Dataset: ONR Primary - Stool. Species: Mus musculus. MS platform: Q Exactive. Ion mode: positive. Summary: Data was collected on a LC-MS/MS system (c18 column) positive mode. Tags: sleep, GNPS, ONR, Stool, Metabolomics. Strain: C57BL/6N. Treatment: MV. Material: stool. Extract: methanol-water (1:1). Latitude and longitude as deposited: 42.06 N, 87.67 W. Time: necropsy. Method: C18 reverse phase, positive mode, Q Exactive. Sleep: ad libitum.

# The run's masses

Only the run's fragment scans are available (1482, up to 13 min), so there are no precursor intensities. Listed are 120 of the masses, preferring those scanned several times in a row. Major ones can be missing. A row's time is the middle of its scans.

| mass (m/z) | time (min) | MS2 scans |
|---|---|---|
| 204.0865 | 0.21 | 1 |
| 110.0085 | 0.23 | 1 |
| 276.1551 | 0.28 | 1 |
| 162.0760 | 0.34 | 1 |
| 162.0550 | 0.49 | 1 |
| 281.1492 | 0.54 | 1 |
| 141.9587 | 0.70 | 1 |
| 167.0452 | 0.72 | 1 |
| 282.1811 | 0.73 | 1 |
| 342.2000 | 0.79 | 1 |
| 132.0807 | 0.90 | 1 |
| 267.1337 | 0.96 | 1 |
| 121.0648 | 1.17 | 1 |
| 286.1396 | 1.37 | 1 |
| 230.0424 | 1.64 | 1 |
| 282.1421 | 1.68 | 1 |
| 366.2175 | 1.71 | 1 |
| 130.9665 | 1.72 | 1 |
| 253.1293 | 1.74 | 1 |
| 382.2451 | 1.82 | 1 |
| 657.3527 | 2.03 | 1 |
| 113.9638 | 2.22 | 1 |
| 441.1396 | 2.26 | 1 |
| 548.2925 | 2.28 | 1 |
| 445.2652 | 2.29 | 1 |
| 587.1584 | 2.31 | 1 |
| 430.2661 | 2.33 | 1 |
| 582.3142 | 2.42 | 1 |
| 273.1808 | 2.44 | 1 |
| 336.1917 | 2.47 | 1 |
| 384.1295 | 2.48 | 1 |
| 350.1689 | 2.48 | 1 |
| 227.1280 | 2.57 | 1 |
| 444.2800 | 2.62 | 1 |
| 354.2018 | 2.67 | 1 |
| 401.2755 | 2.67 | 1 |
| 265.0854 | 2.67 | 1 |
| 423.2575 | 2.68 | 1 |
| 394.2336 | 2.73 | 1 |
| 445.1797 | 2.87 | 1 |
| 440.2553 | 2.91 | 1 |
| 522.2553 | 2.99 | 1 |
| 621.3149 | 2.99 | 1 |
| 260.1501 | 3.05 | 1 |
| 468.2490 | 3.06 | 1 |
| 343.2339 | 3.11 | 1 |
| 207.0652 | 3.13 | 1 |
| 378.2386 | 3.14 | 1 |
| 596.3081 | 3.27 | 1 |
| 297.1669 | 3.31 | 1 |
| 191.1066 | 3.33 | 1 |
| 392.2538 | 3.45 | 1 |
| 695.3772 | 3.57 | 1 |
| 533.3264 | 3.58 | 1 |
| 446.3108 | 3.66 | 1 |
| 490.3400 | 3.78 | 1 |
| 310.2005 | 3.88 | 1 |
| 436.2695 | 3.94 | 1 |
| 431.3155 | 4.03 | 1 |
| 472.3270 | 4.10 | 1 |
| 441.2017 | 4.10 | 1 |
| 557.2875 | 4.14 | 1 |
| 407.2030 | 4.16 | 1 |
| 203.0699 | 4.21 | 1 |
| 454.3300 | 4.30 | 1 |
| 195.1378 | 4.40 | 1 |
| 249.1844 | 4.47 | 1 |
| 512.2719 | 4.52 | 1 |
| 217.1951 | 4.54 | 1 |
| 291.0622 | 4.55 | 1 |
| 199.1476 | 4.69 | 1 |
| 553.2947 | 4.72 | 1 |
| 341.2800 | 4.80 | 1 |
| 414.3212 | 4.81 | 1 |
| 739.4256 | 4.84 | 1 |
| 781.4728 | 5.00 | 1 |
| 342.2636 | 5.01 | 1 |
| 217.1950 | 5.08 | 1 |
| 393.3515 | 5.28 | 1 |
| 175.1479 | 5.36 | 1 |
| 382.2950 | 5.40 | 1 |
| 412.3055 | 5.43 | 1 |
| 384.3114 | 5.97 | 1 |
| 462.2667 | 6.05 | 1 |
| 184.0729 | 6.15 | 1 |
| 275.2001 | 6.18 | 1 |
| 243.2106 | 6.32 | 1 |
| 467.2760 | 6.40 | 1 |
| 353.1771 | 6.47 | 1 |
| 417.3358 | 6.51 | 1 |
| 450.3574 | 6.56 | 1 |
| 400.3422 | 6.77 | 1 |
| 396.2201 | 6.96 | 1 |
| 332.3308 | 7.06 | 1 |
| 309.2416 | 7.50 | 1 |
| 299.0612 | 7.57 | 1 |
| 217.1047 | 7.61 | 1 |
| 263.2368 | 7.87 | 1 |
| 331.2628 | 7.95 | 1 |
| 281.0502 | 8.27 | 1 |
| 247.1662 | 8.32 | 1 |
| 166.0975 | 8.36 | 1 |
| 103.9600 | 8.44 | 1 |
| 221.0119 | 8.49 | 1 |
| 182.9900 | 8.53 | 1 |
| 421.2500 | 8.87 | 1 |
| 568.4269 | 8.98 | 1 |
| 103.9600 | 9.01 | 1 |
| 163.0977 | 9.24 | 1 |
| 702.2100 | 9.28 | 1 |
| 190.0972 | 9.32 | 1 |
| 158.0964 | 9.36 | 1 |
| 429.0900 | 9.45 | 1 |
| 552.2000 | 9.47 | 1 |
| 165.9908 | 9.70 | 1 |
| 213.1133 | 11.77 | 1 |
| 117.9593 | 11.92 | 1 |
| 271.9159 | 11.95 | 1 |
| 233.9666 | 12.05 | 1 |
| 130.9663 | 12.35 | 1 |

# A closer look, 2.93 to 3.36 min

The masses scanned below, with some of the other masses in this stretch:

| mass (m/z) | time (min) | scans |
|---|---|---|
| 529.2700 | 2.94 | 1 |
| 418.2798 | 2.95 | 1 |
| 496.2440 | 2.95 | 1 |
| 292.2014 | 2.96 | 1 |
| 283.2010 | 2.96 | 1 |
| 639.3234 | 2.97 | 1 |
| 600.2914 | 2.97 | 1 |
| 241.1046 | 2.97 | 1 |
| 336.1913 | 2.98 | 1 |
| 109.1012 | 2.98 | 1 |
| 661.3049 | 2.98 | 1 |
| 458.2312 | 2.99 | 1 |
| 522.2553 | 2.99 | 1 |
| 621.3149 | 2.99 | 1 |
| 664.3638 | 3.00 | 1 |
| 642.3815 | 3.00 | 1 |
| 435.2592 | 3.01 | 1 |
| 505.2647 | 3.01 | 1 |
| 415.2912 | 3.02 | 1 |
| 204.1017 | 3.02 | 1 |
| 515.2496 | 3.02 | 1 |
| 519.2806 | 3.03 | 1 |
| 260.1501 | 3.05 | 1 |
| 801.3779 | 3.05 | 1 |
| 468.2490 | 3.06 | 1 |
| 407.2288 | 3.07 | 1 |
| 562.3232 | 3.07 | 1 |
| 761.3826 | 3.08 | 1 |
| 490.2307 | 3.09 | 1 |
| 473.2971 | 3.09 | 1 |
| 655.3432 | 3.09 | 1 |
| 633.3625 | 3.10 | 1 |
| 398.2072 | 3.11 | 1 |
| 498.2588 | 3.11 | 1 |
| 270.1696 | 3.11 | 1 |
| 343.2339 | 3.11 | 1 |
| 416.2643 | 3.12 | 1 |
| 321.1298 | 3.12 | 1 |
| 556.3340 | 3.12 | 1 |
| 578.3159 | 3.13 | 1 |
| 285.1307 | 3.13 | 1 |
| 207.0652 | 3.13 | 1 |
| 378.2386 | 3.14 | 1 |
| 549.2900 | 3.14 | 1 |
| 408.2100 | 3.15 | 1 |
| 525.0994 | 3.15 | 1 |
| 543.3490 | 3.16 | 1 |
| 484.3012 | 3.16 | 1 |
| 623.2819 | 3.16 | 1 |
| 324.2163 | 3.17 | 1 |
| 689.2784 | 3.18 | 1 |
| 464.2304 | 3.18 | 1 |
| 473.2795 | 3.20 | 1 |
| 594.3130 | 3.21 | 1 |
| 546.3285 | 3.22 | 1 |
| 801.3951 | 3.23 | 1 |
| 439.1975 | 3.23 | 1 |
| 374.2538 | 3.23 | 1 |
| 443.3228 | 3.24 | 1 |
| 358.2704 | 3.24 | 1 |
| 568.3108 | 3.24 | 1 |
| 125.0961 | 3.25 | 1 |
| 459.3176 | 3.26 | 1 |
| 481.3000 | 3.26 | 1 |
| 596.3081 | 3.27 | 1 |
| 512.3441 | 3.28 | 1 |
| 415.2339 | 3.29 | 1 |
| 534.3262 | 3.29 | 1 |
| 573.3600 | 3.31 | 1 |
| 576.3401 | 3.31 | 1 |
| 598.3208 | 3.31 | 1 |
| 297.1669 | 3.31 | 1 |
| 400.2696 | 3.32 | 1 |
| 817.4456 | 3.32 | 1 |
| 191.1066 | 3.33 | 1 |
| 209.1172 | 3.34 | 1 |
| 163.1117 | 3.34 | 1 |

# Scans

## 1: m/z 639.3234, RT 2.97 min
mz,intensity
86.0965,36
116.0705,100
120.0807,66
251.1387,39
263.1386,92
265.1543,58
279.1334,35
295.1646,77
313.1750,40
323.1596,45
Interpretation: Ion C30H47N4O11+, likely [M+H]+ of C30H46N4O11; structure open. (p = 0.96). Likely class: Carboxylic acids and derivatives.
Peak assignments: 86.0965 C5H12N+ | 116.0705 C5H10NO2+ | 120.0807 C8H10N+ | 251.1387 C13H19N2O3+ | 263.1386 C14H19N2O3+ | 265.1543 C14H21N2O3+ | 279.1334 C14H19N2O4+ | 295.1646 C15H23N2O4+ | 313.1750 C15H25N2O5+ | 323.1596 C16H23N2O5+
Ranked candidates for C30H46N4O11 [M+H]+: CC(C)CC(NC(=O)C(NCC(=O)C(O)C(O)C(O)CO)C(C)O)C(=O)NC(Cc1ccccc1)C(=O)N1CCCC1C(=O)O (in silico) 18% | something else 82%

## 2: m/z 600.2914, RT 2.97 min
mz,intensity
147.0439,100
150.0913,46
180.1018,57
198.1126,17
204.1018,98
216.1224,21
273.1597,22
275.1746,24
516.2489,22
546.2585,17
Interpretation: Ion C31H42N3O9+, likely [M+H]+ of C31H41N3O9; structure open. (p = 0.96).
Peak assignments: 147.0439 C9H7O2+ | 150.0913 C9H12NO+ | 180.1018 C10H14NO2+ | 198.1126 C10H16NO3+ | 204.1018 C12H14NO2+ | 216.1224 C10H18NO4+ | 273.1597 C16H21N2O2+ | 275.1746 C16H23N2O2+ | 516.2489 C30H34N3O5+ | 546.2585 C31H36N3O6+ (3 H2O lost)
Ranked candidates for C31H41N3O9 [M+H]+: O=C(C=Cc1ccc(O)cc1)NCCCN(CCCCNCC(=O)C(O)C(O)C(O)CO)C(=O)C=Cc1ccc(O)cc1 (in silico) 14% | something else 86%

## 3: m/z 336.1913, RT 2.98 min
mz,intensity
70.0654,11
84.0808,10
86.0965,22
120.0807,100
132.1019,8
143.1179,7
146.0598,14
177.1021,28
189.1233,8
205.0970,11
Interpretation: Ion C17H26N3O4+, likely [M+H]+ of C17H25N3O4; structure open. (p = 0.96).
Peak assignments: 70.0654 C4H8N+ | 84.0808 C5H10N+ | 86.0965 C5H12N+ | 120.0807 C8H10N+ | 132.1019 C6H14NO2+ | 143.1179 C7H15N2O+ | 146.0598 C9H8NO+ | 177.1021 C10H13N2O+ | 189.1233 C8H17N2O3+ | 205.0970 C11H13N2O2+
Ranked candidates for C17H25N3O4 [M+H]+: Gly-Phe-Leu, CC(C)CC(NC(=O)C(Cc1ccccc1)NC(=O)CN)C(=O)O 20% | Gly-Phe-Ile, CCC(C)C(NC(=O)C(Cc1ccccc1)NC(=O)CN)C(=O)O 6% | Phe-Gly-Leu, CC(C)CC(NC(=O)CNC(=O)C(N)Cc1ccccc1)C(=O)O 3% | something else 71%

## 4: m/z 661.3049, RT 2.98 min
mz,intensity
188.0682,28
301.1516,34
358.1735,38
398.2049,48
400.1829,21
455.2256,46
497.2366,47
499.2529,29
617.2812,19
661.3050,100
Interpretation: Appears at about the same time as scan 1, and together they fit one molecule, C30H46N4O11, as [M+H]+ there and [M+Na]+ here. So this ion is probably C30H46N4NaO11+.
Peak assignments: 188.0682 C9H11NNaO2+ | 358.1735 C17H25N3NaO4+ | 398.2049 C20H29N3NaO4+ | 400.1829 C19H27N3NaO5+ | 499.2529 C24H36N4NaO6+ | 661.3050 C30H46N4NaO11+ (precursor)
Ranked candidates for C30H46N4O11 [M+Na]+: CC(C)CC(NC(=O)C(NCC(=O)C(O)C(O)C(O)CO)C(C)O)C(=O)NC(Cc1ccccc1)C(=O)N1CCCC1C(=O)O (in silico) 15% | something else 85%

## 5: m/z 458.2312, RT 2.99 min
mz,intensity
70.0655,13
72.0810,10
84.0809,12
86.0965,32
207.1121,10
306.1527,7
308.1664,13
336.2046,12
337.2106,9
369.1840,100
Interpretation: Fragments with one fitting formula: 86.0965 C5H12N+, 84.0809 C5H10N+, 72.0810 C4H10N+, 70.0655 C4H8N+. Possible markers: 86.0965 (leucine or isoleucine immonium). Ranked ion formulas (unconfirmed): C21H36N3O6S+ 0.19.

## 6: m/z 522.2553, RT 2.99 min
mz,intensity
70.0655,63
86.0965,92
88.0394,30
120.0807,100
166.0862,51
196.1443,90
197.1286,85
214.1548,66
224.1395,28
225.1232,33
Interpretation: Ion C24H36N5O8+, likely [M+H]+ of C24H35N5O8; structure open. (p = 0.91). Likely class: Polypeptides.
Peak assignments: 70.0655 C4H8N+ | 86.0965 C5H12N+ | 88.0394 C3H6NO2+ | 120.0807 C8H10N+ | 166.0862 C9H12NO2+ | 196.1443 C10H18N3O+ | 197.1286 C10H17N2O2+ | 214.1548 C10H20N3O2+ | 224.1395 C11H18N3O2+ | 225.1232 C11H17N2O3+
Ranked candidates for C24H35N5O8 [M+H]+: CC(C)CC(NC(=O)C(N)CCC(N)=O)C(=O)NC(CC(=O)O)C(=O)NC(Cc1ccccc1)C(=O)O (in silico) 15% | CCC(C)C(NC(=O)C(N)CCC(N)=O)C(=O)NC(CC(=O)O)C(=O)NC(Cc1ccccc1)C(=O)O (in silico) 5% | something else 80%

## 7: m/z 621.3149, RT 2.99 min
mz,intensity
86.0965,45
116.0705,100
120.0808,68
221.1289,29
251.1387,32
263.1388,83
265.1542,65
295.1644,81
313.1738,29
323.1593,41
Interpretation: Appears at about the same time as scan 1, and the two masses fit one molecule, C30H46N4O11, as [M+H]+ there and [M+H-H2O]+ here. That would make the ion C30H45N4O10+.
Peak assignments: 86.0965 C5H12N+ | 116.0705 C5H10NO2+ | 120.0808 C8H10N+ | 221.1289 C12H17N2O2+ | 251.1387 C13H19N2O3+ | 263.1388 C14H19N2O3+ | 265.1542 C14H21N2O3+ | 295.1644 C15H23N2O4+ | 323.1593 C16H23N2O5+

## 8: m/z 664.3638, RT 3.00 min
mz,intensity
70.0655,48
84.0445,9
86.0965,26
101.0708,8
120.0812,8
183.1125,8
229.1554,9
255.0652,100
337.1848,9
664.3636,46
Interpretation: Ion C29H51N7NaO9+, likely [M+Na]+ of C29H51N7O9; structure open. (p = 0.92). Likely class: Carboxylic acids and derivatives. Another ion of the same compound would help confirm this.
Peak assignments: 70.0655 C4H8N+ | 84.0445 C4H6NO+ | 86.0965 C5H12N+ | 101.0708 C4H9N2O+ | 120.0812 C8H10N+ | 183.1125 C9H15N2O2+ | 664.3636 C29H51N7NaO9+ (precursor)

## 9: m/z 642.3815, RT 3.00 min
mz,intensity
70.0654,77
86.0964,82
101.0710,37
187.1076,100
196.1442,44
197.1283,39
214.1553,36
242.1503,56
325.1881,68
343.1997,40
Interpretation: Comes out with scan 8, and the two masses fit one molecule, C29H51N7O9, as [M+Na]+ there and [M+H]+ here. So this ion is probably C29H52N7O9+.
Peak assignments: 70.0654 C4H8N+ | 86.0964 C5H12N+ | 101.0710 C4H9N2O+ | 187.1076 C8H15N2O3+ | 196.1442 C10H18N3O+ | 197.1283 C10H17N2O2+ | 214.1553 C10H20N3O2+ | 242.1503 C11H20N3O3+

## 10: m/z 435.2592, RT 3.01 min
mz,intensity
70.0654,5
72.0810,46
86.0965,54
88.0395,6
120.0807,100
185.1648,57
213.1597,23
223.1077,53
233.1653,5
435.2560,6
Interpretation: Ion C22H35N4O5+, likely [M+H]+ of C22H34N4O5; structure open. (p = 1.00). Likely class: Polypeptides.
Peak assignments: 70.0654 C4H8N+ | 72.0810 C4H10N+ | 86.0965 C5H12N+ | 88.0395 C3H6NO2+ | 120.0807 C8H10N+ | 185.1648 C10H21N2O+ | 213.1597 C11H21N2O2+ | 223.1077 C11H15N2O3+ | 233.1653 C14H21N2O+ | 435.2560 C22H35N4O5+ (precursor)
Ranked candidates for C22H34N4O5 [M+H]+: CC(C)CC(NC(=O)C(N)C(C)C)C(=O)NC(Cc1ccccc1)C(=O)NCC(=O)O (in silico) 12% | CCC(C)C(NC(=O)C(N)C(C)C)C(=O)NC(Cc1ccccc1)C(=O)NCC(=O)O (in silico) 3% | something else 85%

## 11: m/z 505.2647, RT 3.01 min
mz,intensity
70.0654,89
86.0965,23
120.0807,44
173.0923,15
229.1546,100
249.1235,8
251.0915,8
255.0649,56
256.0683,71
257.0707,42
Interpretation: Ion formula C25H37N4O7+; adduct and structure open. (p = 1.00).
Peak assignments: 70.0654 C4H8N+ | 86.0965 C5H12N+ | 120.0807 C8H10N+ | 173.0923 C7H13N2O3+ | 229.1546 C11H21N2O3+ | 249.1235 C13H17N2O3+ | 251.0915 C13H15O5+ | 255.0649 C15H11O4+ | 256.0683 C10H12N2O6+• | 257.0707 C17H9N2O+

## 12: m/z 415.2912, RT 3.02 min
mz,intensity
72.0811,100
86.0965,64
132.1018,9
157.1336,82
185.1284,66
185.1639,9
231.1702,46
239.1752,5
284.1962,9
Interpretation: Ion C20H39N4O5+, likely [M+H]+ of C20H38N4O5; structure open. (p = 1.00). Likely class: Polypeptides.
Peak assignments: 72.0811 C4H10N+ | 86.0965 C5H12N+ | 132.1018 C6H14NO2+ | 157.1336 C8H17N2O+ | 185.1284 C9H17N2O2+ | 185.1639 C10H21N2O+ | 231.1702 C11H23N2O3+ | 239.1752 C13H23N2O2+ | 284.1962 C14H26N3O3+
Ranked candidates for C20H38N4O5 [M+H]+: CCC(C)C(NC(=O)C(NC(=O)C(NC(=O)C(C)N)C(C)CC)C(C)C)C(=O)O (in silico) 7% | CCC(C)C(NC(=O)C(C)N)C(=O)NC(C(=O)NC(CC(C)C)C(=O)O)C(C)C (in silico) 3% | something else 90%

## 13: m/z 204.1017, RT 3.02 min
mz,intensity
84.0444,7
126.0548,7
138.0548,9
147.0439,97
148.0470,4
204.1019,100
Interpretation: Ion formula C12H14NO2+; adduct and structure open. (p = 0.99).
Peak assignments: 84.0444 C4H6NO+ | 126.0548 C6H8NO2+ (C6H6 lost) | 138.0548 C7H8NO2+ (C5H6 lost) | 147.0439 C9H7O2+ (C3H7N lost) | 204.1019 C12H14NO2+ (precursor)

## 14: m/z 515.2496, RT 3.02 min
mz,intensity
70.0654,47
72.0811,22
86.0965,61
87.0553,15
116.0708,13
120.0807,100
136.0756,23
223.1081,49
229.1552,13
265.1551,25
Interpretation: Ion C26H35N4O7+, likely [M+H]+ of C26H34N4O7; structure open. (p = 0.97). Likely class: Polypeptides.
Peak assignments: 70.0654 C4H8N+ | 72.0811 C4H10N+ | 86.0965 C5H12N+ | 87.0553 C3H7N2O+ | 116.0708 C5H10NO2+ | 120.0807 C8H10N+ | 136.0756 C8H10NO+ | 223.1081 C11H15N2O3+ | 229.1552 C11H21N2O3+ | 265.1551 C14H21N2O3+
Ranked candidates for C26H34N4O7 [M+H]+: CC(C)C(NC(=O)C(Cc1ccccc1)NC(=O)C(CO)NC(=O)C(N)Cc1ccc(O)cc1)C(=O)O (in silico) 7% | CC(C)C(NC(=O)C(Cc1ccccc1)NC(=O)C(Cc1ccc(O)cc1)NC(=O)C(N)CO)C(=O)O (in silico) 5% | something else 88%

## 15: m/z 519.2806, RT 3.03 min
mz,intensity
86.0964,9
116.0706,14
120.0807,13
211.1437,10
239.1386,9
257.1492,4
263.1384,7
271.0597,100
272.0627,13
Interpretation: Ion formula probably C26H39N4O7+. (p = 0.55).
Peak assignments: 86.0964 C5H12N+ | 116.0706 C5H10NO2+ | 120.0807 C8H10N+ | 211.1437 C11H19N2O2+ | 239.1386 C12H19N2O3+ | 257.1492 C12H21N2O4+ | 263.1384 C14H19N2O3+ | 271.0597 C15H11O5+

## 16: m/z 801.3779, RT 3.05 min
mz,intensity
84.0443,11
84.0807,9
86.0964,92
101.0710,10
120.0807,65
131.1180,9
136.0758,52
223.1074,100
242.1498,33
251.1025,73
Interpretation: Ion C37H53N8O12+, likely [M+H]+ of C37H52N8O12; structure open. (p = 0.94). Likely class: Polypeptides.
Peak assignments: 84.0443 C4H6NO+ | 84.0807 C5H10N+ | 86.0964 C5H12N+ | 101.0710 C4H9N2O+ | 120.0807 C8H10N+ | 131.1180 C6H15N2O+ | 136.0758 C8H10NO+ | 223.1074 C11H15N2O3+ | 242.1498 C11H20N3O3+ | 251.1025 C12H15N2O4+
Ranked candidates for C37H52N8O12 [M+H]+: CC(C)CC(NC(=O)C(Cc1ccc(O)cc1)NC(=O)C(N)CO)C(=O)NC(CCC(N)=O)C(=O)NCC(=O)NC(Cc1ccccc1)C(=O)NC(CO)C(=O)O (in silico) 22% | something else 78%

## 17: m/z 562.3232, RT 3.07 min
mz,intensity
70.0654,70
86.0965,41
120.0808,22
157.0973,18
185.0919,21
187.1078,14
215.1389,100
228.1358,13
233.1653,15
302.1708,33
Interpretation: Ion formula C28H44N5O7+; adduct and structure open. (p = 1.00). Likely class: Polypeptides.
Peak assignments: 70.0654 C4H8N+ | 86.0965 C5H12N+ | 120.0808 C8H10N+ | 157.0973 C7H13N2O2+ | 185.0919 C8H13N2O3+ | 187.1078 C8H15N2O3+ | 215.1389 C10H19N2O3+ | 233.1653 C14H21N2O+ | 302.1708 C13H24N3O5+

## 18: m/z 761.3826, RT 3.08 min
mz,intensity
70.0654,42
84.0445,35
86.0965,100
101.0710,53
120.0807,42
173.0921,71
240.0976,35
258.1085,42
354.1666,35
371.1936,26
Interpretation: Ion C35H53N8O11+, likely [M+H]+ of C35H52N8O11; structure open. (p = 0.94). Likely class: Polypeptides.
Peak assignments: 70.0654 C4H8N+ | 84.0445 C4H6NO+ | 86.0965 C5H12N+ | 101.0710 C4H9N2O+ | 120.0807 C8H10N+ | 173.0921 C7H13N2O3+ | 240.0976 C10H14N3O4+ | 258.1085 C10H16N3O5+

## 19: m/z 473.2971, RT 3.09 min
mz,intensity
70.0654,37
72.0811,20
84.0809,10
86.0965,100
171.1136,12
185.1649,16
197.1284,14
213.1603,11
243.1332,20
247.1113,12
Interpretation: Ion C22H41N4O7+, likely [M+H]+ of C22H40N4O7; structure open. (p = 0.95).
Peak assignments: 70.0654 C4H8N+ | 72.0811 C4H10N+ | 84.0809 C5H10N+ | 86.0965 C5H12N+ | 171.1136 C8H15N2O2+ | 185.1649 C10H21N2O+ | 197.1284 C10H17N2O2+ | 213.1603 C11H21N2O2+ | 243.1332 C11H19N2O4+ | 247.1113 C18H15O+

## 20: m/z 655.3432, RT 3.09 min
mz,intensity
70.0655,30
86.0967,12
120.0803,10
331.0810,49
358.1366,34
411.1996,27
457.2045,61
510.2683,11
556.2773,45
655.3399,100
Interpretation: Ion C31H48N6NaO8+, likely [M+Na]+ of C31H48N6O8; structure open. (p = 0.93). Likely class: Polypeptides.
Peak assignments: 70.0655 C4H8N+ | 86.0967 C5H12N+ | 120.0803 C8H10N+ | 510.2683 C25H37N5NaO5+ | 556.2773 C28H38N5O7+ | 655.3399 C31H48N6NaO8+ (precursor)

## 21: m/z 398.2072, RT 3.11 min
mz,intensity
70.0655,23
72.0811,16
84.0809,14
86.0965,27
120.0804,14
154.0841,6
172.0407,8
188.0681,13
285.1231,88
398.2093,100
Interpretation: Ion C17H33N3NaO4S+, likely [M+Na]+ of C17H33N3O4S; structure open. (p = 0.77).
Peak assignments: 70.0655 C4H8N+ | 72.0811 C4H10N+ | 84.0809 C5H10N+ | 86.0965 C5H12N+ | 120.0804 C8H10N+ | 154.0841 C6H13NNaO2+ | 172.0407 C5H11NNaO2S+ | 398.2093 C17H33N3NaO4S+ (precursor)

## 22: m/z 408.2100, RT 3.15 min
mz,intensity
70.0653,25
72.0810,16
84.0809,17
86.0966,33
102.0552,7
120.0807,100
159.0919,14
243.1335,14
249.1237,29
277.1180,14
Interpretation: Fragments with one fitting formula: 159.0919 C10H11N2+, 120.0807 C8H10N+, 102.0552 C4H8NO2+, 86.0966 C5H12N+, 84.0809 C5H10N+, 72.0810 C4H10N+, 70.0653 C4H8N+. Possible markers: 120.0807 (phenylalanine immonium), 86.0966 (leucine or isoleucine immonium), 84.0809 (lysine or pipecolate immonium).

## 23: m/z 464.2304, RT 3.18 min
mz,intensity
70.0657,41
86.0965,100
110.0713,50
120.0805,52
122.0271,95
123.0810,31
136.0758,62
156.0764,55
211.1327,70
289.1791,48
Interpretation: Ion formula probably C21H38NO8S+. Another ion of the same compound would help confirm this. (p = 0.60).
Peak assignments: 70.0657 C4H8N+ | 86.0965 C5H12N+ | 120.0805 C8H10N+ | 122.0271 C3H8NO2S+ | 123.0810 C8H11O+ | 136.0758 C8H10NO+ | 211.1327 C12H19O3+ | 289.1791 C18H25O3+

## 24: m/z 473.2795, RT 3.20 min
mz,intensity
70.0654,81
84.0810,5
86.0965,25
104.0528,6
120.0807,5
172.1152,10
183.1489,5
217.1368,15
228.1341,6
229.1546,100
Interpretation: Fragments with one fitting formula: 86.0965 C5H12N+, 70.0654 C4H8N+. Possible markers: 86.0965 (leucine or isoleucine immonium), 70.0654 (proline immonium). Ranked ion formulas (unconfirmed): C22H41N4O5S+ 0.15.

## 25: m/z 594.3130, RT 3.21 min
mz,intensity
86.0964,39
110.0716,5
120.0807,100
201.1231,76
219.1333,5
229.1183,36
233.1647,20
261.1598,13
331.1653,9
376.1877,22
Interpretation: Tentatively CC(C)CC(NC(=O)C(NC(=O)C(N)CCC(=O)O)C(C)C)C(=O)NC(Cc1ccccc1)C(=O)NC(CO)C(=O)O or a related isomer (C28H43N5O9, [M+H]+). (p = 0.53). Likely class: Polypeptides.
Peak assignments: 86.0964 C5H12N+ | 110.0716 C5H8N3+ | 120.0807 C8H10N+ | 201.1231 C9H17N2O3+ | 219.1333 C9H19N2O4+ | 229.1183 C10H17N2O4+ | 233.1647 C14H21N2O+ | 261.1598 C15H21N2O2+ | 331.1653 C18H23N2O4+

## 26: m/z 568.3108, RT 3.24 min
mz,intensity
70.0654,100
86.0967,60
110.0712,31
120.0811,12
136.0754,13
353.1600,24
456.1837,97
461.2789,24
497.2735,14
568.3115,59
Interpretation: Ion C28H43N5NaO6+, likely [M+Na]+ of C28H43N5O6; structure open. (p = 0.83). Likely class: Polypeptides. Another ion of the same compound would help confirm this.
Peak assignments: 70.0654 C4H8N+ | 86.0967 C5H12N+ | 110.0712 C5H8N3+ | 120.0811 C8H10N+ | 136.0754 C8H10NO+ | 353.1600 C19H21N4O3+ | 456.1837 C20H27N5NaO6+ | 497.2735 C25H38N4NaO5+ (C3H5NO lost) | 568.3115 C28H43N5NaO6+ (precursor)

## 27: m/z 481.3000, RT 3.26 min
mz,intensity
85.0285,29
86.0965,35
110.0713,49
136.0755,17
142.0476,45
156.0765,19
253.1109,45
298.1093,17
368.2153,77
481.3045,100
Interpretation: Fragments with one fitting formula: 156.0765 C6H10N3O2+, 136.0755 C8H10NO+, 110.0713 C5H8N3+, 86.0965 C5H12N+, 85.0285 C4H5O2+. Possible markers: 136.0755 (tyrosine immonium), 110.0713 (histidine immonium), 86.0965 (leucine or isoleucine immonium).

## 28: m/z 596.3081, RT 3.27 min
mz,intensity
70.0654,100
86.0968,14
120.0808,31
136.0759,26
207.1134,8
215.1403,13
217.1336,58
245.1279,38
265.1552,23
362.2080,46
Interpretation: Fragments with one fitting formula: 136.0759 C8H10NO+, 120.0808 C8H10N+, 86.0968 C5H12N+, 70.0654 C4H8N+. Possible markers: 136.0759 (tyrosine immonium), 120.0808 (phenylalanine immonium), 70.0654 (proline immonium).

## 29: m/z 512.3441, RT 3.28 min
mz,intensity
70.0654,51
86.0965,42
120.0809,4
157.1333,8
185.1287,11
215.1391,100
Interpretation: Ion formula C25H46N5O6+; adduct and structure open. (p = 0.99). Likely class: Polypeptides.
Peak assignments: 70.0654 C4H8N+ | 86.0965 C5H12N+ | 120.0809 C8H10N+ | 157.1333 C8H17N2O+ | 185.1287 C9H17N2O2+ | 215.1391 C10H19N2O3+

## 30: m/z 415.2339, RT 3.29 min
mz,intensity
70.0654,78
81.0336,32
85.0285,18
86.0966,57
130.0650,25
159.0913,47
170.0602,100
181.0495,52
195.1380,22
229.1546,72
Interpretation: Ion formula probably C22H31N4O4+. A better scan would help confirm this. (p = 0.70).
Peak assignments: 70.0654 C4H8N+ | 81.0336 C5H5O+ | 85.0285 C4H5O2+ | 86.0966 C5H12N+ | 130.0650 C9H8N+ | 159.0913 C10H11N2+ | 170.0602 C11H8NO+ | 181.0495 C9H9O4+ | 195.1380 C12H19O2+ | 229.1546 C11H21N2O3+
Ranked candidates for C22H30N4O4 [M+H]+: CCC(C)C(NC(=O)C1CCCN1C(=O)C(N)Cc1c[nH]c2ccccc12)C(=O)O 31% | CC(C)CC(NC(=O)C1CCCN1C(=O)C(N)Cc1c[nH]c2ccccc12)C(=O)O 3% | something else 66%

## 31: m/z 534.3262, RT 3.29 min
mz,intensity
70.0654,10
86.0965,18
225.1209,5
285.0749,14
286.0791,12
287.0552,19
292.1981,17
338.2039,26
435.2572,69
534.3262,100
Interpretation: Ion C25H45N5NaO6+, likely [M+Na]+ of C25H45N5O6; structure open. (p = 0.92). Likely class: Polypeptides.
Peak assignments: 70.0654 C4H8N+ | 86.0965 C5H12N+ | 225.1209 C9H18N2NaO3+ | 292.1981 C11H26N5O4+ | 435.2572 C20H36N4NaO5+ (C5H9NO lost) | 534.3262 C25H45N5NaO6+ (precursor)

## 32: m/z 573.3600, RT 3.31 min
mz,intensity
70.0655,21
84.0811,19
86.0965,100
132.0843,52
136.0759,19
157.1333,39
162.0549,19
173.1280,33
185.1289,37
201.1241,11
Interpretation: Fragments with one fitting formula: 157.1333 C8H17N2O+, 136.0759 C8H10NO+, 86.0965 C5H12N+, 84.0811 C5H10N+, 70.0655 C4H8N+. Possible markers: 136.0759 (tyrosine immonium), 86.0965 (leucine or isoleucine immonium), 84.0811 (lysine or pipecolate immonium).

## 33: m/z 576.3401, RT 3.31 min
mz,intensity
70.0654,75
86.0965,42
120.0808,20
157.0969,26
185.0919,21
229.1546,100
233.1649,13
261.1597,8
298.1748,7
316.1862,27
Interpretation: Tentatively CCC(C)C(NC(=O)C(CO)NC(=O)C1CCCN1C(=O)C(CC(C)C)NC(=O)C(N)Cc1ccccc1)C(=O)O or a related isomer (C29H45N5O7, [M+H]+). (p = 0.52). Likely class: Polypeptides.
Peak assignments: 70.0654 C4H8N+ | 86.0965 C5H12N+ | 120.0808 C8H10N+ | 157.0969 C7H13N2O2+ | 185.0919 C8H13N2O3+ | 229.1546 C11H21N2O3+ | 233.1649 C14H21N2O+ | 261.1597 C15H21N2O2+ | 316.1862 C14H26N3O5+

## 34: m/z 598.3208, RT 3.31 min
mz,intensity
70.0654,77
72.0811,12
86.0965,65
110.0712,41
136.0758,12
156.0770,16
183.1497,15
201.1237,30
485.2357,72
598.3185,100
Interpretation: Comes out with scan 33, and together they fit one molecule, C29H45N5O7, as [M+H]+ there and [M+Na]+ here. Tentatively CCC(C)C(NC(=O)C(CO)NC(=O)C1CCCN1C(=O)C(CC(C)C)NC(=O)C(N)Cc1ccccc1)C(=O)O or a related isomer (C29H45N5O7, [M+Na]+). (p = 0.51). Likely class: Polypeptides. Another ion of the same compound would help confirm this.
Peak assignments: 70.0654 C4H8N+ | 72.0811 C4H10N+ | 86.0965 C5H12N+ | 110.0712 C5H8N3+ | 136.0758 C8H10NO+ | 156.0770 C6H10N3O2+ | 183.1497 C10H19N2O+ | 201.1237 C9H17N2O3+ | 485.2357 C23H34N4NaO6+ | 598.3185 C29H45N5NaO7+ (precursor)

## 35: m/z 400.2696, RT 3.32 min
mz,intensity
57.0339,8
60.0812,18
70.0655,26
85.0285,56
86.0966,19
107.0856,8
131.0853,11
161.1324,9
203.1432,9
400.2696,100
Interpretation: CAR 14:2;O2, C21H37NO6, [M+H]+; acylcarnitine by its class-specific fragments. The places of the oxygens and of any double bond are not determined.
Peak assignments: 57.0339 C3H5O+ | 60.0812 C3H10N+ | 70.0655 C4H8N+ | 85.0285 C4H5O2+ | 86.0966 C5H12N+ | 107.0856 C8H11+ | 131.0853 C10H11+ | 161.1324 C12H17+ | 203.1432 C14H19O+ | 400.2696 C21H38NO6+ (precursor)

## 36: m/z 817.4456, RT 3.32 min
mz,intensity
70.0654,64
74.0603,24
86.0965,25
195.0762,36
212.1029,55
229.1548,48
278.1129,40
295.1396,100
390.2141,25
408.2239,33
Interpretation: Ion formula probably C39H61N8O11+. (p = 0.56).
Peak assignments: 70.0654 C4H8N+ | 74.0603 C3H8NO+ | 86.0965 C5H12N+ | 195.0762 C9H11N2O3+ | 212.1029 C9H14N3O3+ | 229.1548 C11H21N2O3+ | 278.1129 C13H16N3O4+ | 390.2141 C19H28N5O4+

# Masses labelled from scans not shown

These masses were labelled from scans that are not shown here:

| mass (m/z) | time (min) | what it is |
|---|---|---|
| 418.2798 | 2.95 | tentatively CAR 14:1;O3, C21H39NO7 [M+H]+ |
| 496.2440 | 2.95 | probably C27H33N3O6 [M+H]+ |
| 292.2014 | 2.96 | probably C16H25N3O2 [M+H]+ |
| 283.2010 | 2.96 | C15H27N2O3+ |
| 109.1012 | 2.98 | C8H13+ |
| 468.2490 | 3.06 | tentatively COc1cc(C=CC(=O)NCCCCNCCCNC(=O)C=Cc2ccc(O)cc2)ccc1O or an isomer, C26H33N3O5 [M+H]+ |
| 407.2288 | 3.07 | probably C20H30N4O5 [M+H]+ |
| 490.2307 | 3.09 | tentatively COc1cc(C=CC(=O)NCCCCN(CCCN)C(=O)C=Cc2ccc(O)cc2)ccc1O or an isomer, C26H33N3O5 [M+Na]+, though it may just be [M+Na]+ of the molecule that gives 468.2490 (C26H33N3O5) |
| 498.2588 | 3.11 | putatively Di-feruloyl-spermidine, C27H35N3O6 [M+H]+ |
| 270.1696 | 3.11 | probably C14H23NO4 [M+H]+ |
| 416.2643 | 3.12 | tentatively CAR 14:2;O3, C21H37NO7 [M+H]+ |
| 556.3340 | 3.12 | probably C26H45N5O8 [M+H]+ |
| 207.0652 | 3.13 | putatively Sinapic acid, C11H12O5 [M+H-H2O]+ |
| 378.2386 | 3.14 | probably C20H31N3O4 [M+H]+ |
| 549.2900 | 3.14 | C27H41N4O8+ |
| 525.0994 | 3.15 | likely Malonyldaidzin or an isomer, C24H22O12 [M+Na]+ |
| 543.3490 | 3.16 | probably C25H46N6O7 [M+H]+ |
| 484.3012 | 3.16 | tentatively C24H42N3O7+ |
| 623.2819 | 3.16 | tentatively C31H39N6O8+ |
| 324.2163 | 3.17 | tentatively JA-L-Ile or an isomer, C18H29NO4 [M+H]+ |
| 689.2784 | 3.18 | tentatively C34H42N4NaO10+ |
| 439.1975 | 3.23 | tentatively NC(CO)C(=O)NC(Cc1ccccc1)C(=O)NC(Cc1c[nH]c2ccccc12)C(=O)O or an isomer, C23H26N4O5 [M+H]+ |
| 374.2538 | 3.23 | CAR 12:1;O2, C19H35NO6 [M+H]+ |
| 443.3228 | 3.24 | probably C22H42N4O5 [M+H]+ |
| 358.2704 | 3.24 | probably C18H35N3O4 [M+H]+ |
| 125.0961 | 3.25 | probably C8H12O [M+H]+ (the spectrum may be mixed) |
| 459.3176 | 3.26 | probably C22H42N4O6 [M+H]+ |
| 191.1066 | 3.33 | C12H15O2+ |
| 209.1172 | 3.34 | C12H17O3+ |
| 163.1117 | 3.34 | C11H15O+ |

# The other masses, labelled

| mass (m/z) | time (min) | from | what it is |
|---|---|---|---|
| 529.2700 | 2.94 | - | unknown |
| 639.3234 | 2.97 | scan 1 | probably C30H46N4O11 [M+H]+ |
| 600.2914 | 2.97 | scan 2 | probably C31H41N3O9 [M+H]+ |
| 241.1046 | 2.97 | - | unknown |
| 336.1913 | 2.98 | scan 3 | probably C17H25N3O4 [M+H]+ |
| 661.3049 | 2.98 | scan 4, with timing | probably [M+Na]+ of the molecule that gives 639.3234 (C30H46N4O11) |
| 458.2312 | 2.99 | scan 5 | unknown |
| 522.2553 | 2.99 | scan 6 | probably C24H35N5O8 [M+H]+ |
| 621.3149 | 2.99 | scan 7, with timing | probably [M+H-H2O]+ of the molecule that gives 639.3234 (C30H46N4O11) |
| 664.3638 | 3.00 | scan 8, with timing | probably [M+Na]+ of the molecule that gives 642.3815 (C29H51N7O9) |
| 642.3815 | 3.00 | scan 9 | probably C29H51N7O9 [M+H]+ |
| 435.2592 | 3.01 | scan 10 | probably C22H34N4O5 [M+H]+ |
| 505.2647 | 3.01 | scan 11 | C25H37N4O7+ |
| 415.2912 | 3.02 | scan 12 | probably C20H38N4O5 [M+H]+ |
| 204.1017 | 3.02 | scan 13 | C12H14NO2+ |
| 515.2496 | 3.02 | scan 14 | probably C26H34N4O7 [M+H]+ |
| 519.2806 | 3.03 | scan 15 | tentatively C26H39N4O7+ |
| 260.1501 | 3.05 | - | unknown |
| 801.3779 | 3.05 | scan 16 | probably C37H52N8O12 [M+H]+ |
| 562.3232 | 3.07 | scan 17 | C28H44N5O7+ |
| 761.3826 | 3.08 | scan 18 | probably C35H52N8O11 [M+H]+ |
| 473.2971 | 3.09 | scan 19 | probably C22H40N4O7 [M+H]+ |
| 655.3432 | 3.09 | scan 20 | probably C31H48N6O8 [M+Na]+ |
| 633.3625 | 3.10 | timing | probably [M+H]+ of the molecule that gives 655.3432 (C31H48N6O8) |
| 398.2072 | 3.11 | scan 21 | probably C17H33N3O4S [M+Na]+ |
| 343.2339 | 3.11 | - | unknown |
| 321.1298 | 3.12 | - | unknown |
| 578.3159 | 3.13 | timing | probably [M+Na]+ of the molecule that gives 556.3340 (C26H45N5O8) |
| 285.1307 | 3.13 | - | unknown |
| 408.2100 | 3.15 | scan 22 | unknown |
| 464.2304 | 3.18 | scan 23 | tentatively C21H38NO8S+ |
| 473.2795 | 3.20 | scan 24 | unknown |
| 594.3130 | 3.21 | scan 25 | tentatively CC(C)CC(NC(=O)C(NC(=O)C(N)CCC(=O)O)C(C)C)C(=O)NC(Cc1ccccc1)C(=O)NC(CO)C(=O)O or an isomer, C28H43N5O9 [M+H]+ |
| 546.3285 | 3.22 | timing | probably [M+H]+ of the molecule that gives 568.3108 (C28H43N5O6) |
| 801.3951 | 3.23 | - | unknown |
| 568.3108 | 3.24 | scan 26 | probably C28H43N5O6 [M+Na]+ |
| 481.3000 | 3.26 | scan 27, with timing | probably [M+Na]+ of the molecule that gives 459.3176 (C22H42N4O6) |
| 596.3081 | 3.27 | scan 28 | unknown |
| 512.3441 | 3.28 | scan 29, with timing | probably [M+H]+ of the molecule that gives 534.3262 (C25H45N5O6) |
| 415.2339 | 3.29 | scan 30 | tentatively C22H31N4O4+ |
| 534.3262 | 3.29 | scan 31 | probably C25H45N5O6 [M+Na]+ |
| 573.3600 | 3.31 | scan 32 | unknown |
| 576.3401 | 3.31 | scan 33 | tentatively CCC(C)C(NC(=O)C(CO)NC(=O)C1CCCN1C(=O)C(CC(C)C)NC(=O)C(N)Cc1ccccc1)C(=O)O or an isomer, C29H45N5O7 [M+H]+ |
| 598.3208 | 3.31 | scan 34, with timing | probably [M+Na]+ of the molecule that gives 576.3401 (C29H45N5O7) |
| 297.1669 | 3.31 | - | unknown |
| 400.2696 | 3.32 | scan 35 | CAR 14:2;O2, C21H37NO6 [M+H]+ |
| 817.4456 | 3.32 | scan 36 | tentatively C39H61N8O11+ |

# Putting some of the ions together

- At 2.97 min, 3 masses probably come from one molecule, C30H46N4O11: 639.3234 [M+H]+, 661.3049 [M+Na]+ and 621.3149 [M+H-H2O]+.
- At 3.00 min, 2 masses probably come from one molecule, C29H51N7O9: 642.3815 [M+H]+ and 664.3638 [M+Na]+.
- At 3.09 min, 2 masses probably come from one molecule, C31H48N6O8: 655.3432 [M+Na]+ and 633.3625 [M+H]+.
- At 3.12 min, 2 masses probably come from one molecule, C26H45N5O8: 556.3340 [M+H]+ and 578.3159 [M+Na]+.
- At 3.24 min, 2 masses probably come from one molecule, C28H43N5O6: 568.3108 [M+Na]+ and 546.3285 [M+H]+.
- At 3.26 min, 2 masses probably come from one molecule, C22H42N4O6: 459.3176 [M+H]+ and 481.3000 [M+Na]+.
- At 3.29 min, 2 masses probably come from one molecule, C25H45N5O6: 534.3262 [M+Na]+ and 512.3441 [M+H]+.
- At 3.31 min, 2 masses probably come from one molecule, tentatively CCC(C)C(NC(=O)C(CO)NC(=O)C1CCCN1C(=O)C(CC(C)C)NC(=O)C(N)Cc1ccccc1)C(=O)O or an isomer (C29H45N5O7): 576.3401 [M+H]+ and 598.3208 [M+Na]+.